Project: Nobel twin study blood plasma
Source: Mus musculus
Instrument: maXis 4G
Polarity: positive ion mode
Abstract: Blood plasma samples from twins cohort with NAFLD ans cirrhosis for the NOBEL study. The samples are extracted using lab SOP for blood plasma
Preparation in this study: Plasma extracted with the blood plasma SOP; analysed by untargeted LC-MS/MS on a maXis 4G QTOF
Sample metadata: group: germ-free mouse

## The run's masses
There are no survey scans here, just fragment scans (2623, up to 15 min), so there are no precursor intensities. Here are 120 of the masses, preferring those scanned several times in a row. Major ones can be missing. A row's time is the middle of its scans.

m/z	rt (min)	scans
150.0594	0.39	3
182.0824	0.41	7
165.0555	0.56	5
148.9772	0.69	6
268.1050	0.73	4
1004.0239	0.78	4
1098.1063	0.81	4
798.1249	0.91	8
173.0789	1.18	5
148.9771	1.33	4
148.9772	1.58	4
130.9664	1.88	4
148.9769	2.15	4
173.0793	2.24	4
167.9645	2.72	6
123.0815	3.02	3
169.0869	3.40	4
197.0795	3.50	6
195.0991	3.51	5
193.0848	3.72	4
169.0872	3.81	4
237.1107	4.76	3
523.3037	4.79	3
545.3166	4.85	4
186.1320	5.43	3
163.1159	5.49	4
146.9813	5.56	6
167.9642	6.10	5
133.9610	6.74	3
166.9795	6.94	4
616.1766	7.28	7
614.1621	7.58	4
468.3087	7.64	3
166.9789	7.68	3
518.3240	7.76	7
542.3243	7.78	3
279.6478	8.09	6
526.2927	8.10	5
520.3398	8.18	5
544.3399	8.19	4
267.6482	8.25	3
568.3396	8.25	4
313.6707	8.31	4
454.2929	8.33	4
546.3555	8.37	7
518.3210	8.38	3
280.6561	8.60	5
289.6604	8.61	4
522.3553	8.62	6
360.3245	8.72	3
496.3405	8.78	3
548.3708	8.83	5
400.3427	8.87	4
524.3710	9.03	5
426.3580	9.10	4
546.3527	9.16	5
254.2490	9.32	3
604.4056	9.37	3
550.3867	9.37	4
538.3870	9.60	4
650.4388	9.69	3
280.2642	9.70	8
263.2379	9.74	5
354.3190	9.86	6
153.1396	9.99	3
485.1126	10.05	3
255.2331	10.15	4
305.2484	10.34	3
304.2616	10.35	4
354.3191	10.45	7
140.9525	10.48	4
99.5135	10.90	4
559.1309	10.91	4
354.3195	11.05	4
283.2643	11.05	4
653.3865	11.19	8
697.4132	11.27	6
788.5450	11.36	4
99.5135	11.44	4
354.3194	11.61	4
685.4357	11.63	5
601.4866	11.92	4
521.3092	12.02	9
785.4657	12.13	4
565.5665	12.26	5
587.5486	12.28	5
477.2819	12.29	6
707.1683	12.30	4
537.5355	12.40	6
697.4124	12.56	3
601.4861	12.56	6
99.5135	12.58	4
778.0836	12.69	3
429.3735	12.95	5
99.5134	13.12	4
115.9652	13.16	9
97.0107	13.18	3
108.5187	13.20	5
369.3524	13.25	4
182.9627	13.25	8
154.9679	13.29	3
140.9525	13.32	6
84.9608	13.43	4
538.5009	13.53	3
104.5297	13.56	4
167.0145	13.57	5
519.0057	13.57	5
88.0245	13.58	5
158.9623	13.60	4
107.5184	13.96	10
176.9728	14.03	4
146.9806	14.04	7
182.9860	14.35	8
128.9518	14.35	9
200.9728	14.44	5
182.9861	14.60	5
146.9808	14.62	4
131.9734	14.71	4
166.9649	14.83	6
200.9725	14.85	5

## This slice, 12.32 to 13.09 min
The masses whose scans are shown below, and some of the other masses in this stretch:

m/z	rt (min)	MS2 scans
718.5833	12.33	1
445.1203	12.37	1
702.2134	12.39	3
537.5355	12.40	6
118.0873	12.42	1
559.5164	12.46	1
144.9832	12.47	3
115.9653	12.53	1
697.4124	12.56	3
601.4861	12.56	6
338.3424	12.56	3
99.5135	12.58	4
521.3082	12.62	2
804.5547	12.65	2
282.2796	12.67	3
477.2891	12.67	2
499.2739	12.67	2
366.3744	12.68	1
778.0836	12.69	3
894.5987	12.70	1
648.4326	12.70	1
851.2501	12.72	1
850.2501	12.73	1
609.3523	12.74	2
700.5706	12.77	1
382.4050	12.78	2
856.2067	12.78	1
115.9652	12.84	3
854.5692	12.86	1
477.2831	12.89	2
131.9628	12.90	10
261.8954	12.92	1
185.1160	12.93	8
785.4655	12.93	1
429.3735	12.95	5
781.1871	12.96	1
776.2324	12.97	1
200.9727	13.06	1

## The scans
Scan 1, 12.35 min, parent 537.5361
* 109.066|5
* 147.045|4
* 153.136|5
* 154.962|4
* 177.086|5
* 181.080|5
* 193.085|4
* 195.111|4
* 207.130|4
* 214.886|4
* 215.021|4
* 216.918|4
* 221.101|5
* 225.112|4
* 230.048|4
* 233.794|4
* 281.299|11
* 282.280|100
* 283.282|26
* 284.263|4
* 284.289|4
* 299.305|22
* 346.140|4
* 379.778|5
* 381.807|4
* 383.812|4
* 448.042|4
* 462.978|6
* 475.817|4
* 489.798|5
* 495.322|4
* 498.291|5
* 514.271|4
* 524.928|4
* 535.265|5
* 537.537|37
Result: Likely formula C34H68N2O2 ([M+H]+, ion C34H69N2O2+).
Peak assignments: 282.280 C18H36NO+; 299.305 C18H39N2O+; 537.537 precursor
Ranked candidates for C34H68N2O2 [M+H]+: N-[2-(hexadecanoylamino)ethyl]hexadecanamide, CCCCCCCCCCCCCCCC(=O)NCCNC(=O)CCCCCCCCCCCCCCC: 38%; 2-hexyl-N-[2-(2-hexyldecanoylamino)ethyl]decanamide, CCCCCCCCC(CCCCCC)C(=O)NCCNC(=O)C(CCCCCC)CCCCCCCC: 6%; not listed: 56%

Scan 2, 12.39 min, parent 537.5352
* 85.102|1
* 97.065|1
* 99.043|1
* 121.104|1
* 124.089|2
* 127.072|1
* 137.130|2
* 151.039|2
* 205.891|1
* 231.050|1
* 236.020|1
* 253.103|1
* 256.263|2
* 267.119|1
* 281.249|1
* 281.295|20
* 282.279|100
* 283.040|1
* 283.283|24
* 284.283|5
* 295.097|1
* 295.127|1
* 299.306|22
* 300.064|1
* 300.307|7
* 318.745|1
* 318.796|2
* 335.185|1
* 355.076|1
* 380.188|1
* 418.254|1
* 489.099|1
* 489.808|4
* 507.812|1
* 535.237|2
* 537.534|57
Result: Tentatively N-[2-(hexadecanoylamino)ethyl]hexadecanamide, CCCCCCCCCCCCCCCC(=O)NCCNC(=O)CCCCCCCCCCCCCCC or a related isomer (C34H68N2O2, [M+H]+). Likely class: Fatty Acyls.
Peak assignments: 281.295 C18H37N2+; 282.279 C18H36NO+; 299.306 C18H39N2O+; 537.534 precursor

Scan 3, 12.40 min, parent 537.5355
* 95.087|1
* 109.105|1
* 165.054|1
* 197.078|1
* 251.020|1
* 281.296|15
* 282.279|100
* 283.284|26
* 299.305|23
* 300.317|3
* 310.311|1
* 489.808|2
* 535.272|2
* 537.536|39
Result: Tentatively N-[2-(hexadecanoylamino)ethyl]hexadecanamide, CCCCCCCCCCCCCCCC(=O)NCCNC(=O)CCCCCCCCCCCCCCC or a related isomer (C34H68N2O2, [M+H]+). Likely class: Fatty Acyls.
Peak assignments: 281.296 C18H37N2+; 282.279 C18H36NO+; 299.305 C18H39N2O+; 537.536 precursor

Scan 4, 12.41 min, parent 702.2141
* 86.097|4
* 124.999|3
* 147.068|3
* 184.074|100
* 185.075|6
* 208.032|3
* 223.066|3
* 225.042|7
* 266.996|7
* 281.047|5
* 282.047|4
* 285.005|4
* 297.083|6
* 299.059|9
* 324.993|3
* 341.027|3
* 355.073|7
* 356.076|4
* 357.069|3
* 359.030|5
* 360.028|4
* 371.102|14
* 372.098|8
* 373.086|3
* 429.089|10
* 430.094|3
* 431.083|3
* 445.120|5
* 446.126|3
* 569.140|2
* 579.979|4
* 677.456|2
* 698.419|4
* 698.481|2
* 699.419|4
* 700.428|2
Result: Likely siloxane background ion. A better scan would help confirm this.

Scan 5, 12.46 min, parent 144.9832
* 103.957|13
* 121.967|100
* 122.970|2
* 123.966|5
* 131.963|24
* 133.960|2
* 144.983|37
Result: Tentative composition C5H2N2NaS+. A better scan would help confirm this. Much of the strong signal is not assigned to this ion.

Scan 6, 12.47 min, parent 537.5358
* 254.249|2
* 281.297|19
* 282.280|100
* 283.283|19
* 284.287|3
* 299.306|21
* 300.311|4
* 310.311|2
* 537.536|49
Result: Tentatively N-[2-(hexadecanoylamino)ethyl]hexadecanamide, CCCCCCCCCCCCCCCC(=O)NCCNC(=O)CCCCCCCCCCCCCCC or a related isomer (C34H68N2O2, [M+H]+). Likely class: Fatty Acyls.
Peak assignments: 281.297 C18H37N2+; 282.280 C18H36NO+; 299.306 C18H39N2O+; 537.536 precursor

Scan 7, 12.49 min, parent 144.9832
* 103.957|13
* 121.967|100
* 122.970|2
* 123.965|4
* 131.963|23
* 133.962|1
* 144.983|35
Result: Tentative composition C5H2N2NaS+. A better scan would help confirm this. Much of the strong signal is not assigned to this ion.

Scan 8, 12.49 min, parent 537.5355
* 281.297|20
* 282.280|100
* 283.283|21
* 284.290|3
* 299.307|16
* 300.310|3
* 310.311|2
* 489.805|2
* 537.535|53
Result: Tentatively N-[2-(hexadecanoylamino)ethyl]hexadecanamide, CCCCCCCCCCCCCCCC(=O)NCCNC(=O)CCCCCCCCCCCCCCC or a related isomer (C34H68N2O2, [M+H]+). Likely class: Fatty Acyls.
Peak assignments: 282.280 C18H36NO+; 299.307 C18H39N2O+; 537.535 precursor

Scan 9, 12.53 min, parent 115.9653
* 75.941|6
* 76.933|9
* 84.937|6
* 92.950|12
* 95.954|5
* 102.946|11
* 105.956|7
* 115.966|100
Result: Likely inorganic or metal-containing ion.

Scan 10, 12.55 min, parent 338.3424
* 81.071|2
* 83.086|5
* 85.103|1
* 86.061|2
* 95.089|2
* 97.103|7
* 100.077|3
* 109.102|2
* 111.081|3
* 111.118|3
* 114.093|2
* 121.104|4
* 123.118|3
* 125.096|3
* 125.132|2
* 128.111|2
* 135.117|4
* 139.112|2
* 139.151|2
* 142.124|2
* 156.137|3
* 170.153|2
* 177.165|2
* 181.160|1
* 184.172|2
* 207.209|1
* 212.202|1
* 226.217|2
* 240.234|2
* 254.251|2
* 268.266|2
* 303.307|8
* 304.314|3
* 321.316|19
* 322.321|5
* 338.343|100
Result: Ion formula C22H44NO+; adduct and structure open. A better scan would help confirm this.

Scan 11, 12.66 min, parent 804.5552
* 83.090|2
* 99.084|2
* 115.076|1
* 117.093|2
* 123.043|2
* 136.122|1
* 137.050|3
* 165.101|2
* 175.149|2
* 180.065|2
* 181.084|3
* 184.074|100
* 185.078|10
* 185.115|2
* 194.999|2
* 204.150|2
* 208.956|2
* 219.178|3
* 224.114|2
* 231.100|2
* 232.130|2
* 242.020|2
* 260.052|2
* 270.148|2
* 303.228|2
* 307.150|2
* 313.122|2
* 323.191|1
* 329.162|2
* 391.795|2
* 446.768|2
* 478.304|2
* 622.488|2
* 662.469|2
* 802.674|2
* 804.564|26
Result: Level 3: PC 38:7 | C46H78NO8P | [M+H]+.
Peak assignments: 184.074 C5H15NO4P+

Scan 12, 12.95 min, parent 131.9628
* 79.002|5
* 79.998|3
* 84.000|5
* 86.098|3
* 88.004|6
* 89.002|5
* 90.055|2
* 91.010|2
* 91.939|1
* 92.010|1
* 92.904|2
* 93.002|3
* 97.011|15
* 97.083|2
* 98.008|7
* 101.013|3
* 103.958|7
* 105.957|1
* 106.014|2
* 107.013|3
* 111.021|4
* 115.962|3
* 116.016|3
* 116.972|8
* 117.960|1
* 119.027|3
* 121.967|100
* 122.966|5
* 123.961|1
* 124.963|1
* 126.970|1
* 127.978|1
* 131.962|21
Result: Likely inorganic or metal-containing ion.

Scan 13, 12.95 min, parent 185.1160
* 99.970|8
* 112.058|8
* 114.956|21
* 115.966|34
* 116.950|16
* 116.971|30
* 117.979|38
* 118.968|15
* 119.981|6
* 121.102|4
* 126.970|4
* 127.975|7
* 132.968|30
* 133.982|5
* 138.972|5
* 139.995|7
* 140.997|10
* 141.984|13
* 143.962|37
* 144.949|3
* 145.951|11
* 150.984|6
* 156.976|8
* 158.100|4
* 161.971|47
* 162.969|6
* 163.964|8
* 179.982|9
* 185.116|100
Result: Likely inorganic or metal-containing ion. A better scan would help confirm this.

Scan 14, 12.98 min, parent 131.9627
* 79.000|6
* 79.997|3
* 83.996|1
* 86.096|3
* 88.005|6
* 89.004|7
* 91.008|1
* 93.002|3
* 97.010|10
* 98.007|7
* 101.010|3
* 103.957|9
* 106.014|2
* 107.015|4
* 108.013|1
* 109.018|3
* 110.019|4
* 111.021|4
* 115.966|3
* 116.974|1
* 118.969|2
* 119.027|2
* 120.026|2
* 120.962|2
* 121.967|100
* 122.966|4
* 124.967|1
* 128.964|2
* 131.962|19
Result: Likely inorganic or metal-containing ion. A better scan would help confirm this.

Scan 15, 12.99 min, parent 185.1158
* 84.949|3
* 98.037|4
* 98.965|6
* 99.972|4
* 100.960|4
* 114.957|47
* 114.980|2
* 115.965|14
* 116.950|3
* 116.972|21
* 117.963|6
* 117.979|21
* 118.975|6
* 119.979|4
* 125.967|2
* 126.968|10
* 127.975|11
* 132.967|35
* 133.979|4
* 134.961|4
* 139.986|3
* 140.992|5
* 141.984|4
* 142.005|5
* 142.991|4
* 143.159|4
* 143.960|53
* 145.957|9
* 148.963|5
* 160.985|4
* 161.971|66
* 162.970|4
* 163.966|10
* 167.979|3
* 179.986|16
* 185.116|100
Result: Likely inorganic or metal-containing ion. A better scan would help confirm this.

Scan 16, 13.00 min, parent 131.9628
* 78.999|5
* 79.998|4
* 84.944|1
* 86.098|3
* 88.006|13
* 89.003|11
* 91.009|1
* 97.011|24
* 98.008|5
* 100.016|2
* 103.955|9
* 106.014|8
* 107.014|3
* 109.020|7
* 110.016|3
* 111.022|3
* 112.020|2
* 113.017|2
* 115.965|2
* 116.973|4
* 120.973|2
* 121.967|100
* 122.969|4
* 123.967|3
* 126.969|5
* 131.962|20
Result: Likely inorganic or metal-containing ion. A better scan would help confirm this.

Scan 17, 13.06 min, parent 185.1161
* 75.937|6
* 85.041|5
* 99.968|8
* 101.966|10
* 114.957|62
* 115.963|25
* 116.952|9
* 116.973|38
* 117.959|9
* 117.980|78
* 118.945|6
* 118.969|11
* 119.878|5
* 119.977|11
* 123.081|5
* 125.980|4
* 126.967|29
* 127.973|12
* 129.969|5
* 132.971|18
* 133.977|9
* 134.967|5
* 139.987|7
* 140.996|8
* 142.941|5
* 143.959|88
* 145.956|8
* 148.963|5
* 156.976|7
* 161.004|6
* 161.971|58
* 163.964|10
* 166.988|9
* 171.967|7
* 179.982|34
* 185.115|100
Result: Likely inorganic or metal-containing ion. A better scan would help confirm this.

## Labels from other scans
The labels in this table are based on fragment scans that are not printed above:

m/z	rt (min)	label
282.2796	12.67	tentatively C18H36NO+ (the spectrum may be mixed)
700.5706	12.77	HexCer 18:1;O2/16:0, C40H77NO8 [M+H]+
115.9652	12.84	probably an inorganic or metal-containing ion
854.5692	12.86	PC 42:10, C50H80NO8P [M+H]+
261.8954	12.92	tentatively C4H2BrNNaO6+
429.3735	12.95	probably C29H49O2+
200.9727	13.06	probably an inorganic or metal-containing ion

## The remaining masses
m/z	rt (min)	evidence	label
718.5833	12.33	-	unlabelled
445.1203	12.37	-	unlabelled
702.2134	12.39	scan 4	probably a siloxane background ion
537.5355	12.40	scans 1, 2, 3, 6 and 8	tentatively N-[2-(hexadecanoylamino)ethyl]hexadecanamide or an isomer, C34H68N2O2 [M+H]+, usually a lab contaminant
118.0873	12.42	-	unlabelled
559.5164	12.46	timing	probably [M+Na]+ of the molecule that gives 537.5355 (tentatively N-[2-(hexadecanoylamino)ethyl]hexadecanamide or an isomer), usually a lab contaminant
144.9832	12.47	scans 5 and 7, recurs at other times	tentatively C5H2N2NaS+ (the spectrum may be mixed) (perhaps background, or a peak's tail)
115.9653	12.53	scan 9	probably an inorganic or metal-containing ion
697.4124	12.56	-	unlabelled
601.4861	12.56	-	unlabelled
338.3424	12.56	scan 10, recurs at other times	probably C22H44NO+ (perhaps background, or a peak's tail)
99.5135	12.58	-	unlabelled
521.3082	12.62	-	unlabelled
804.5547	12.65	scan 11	PC 38:7, C46H78NO8P [M+H]+
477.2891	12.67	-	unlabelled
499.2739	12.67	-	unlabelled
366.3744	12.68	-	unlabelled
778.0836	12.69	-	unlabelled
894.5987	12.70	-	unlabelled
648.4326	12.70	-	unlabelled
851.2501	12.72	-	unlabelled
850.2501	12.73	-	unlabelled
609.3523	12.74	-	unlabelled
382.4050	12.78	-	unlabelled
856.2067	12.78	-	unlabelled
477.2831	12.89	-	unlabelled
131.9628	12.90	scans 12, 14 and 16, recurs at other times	probably an inorganic or metal-containing ion (perhaps background, or a peak's tail)
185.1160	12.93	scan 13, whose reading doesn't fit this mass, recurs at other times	unlabelled (perhaps background, or a peak's tail)
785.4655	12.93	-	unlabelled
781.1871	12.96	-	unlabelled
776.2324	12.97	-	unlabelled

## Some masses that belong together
- At 12.40 min, 2 masses probably come from one molecule, tentatively N-[2-(hexadecanoylamino)ethyl]hexadecanamide or an isomer (C34H68N2O2), usually a lab contaminant: 537.5355 [M+H]+ and 559.5164 [M+Na]+.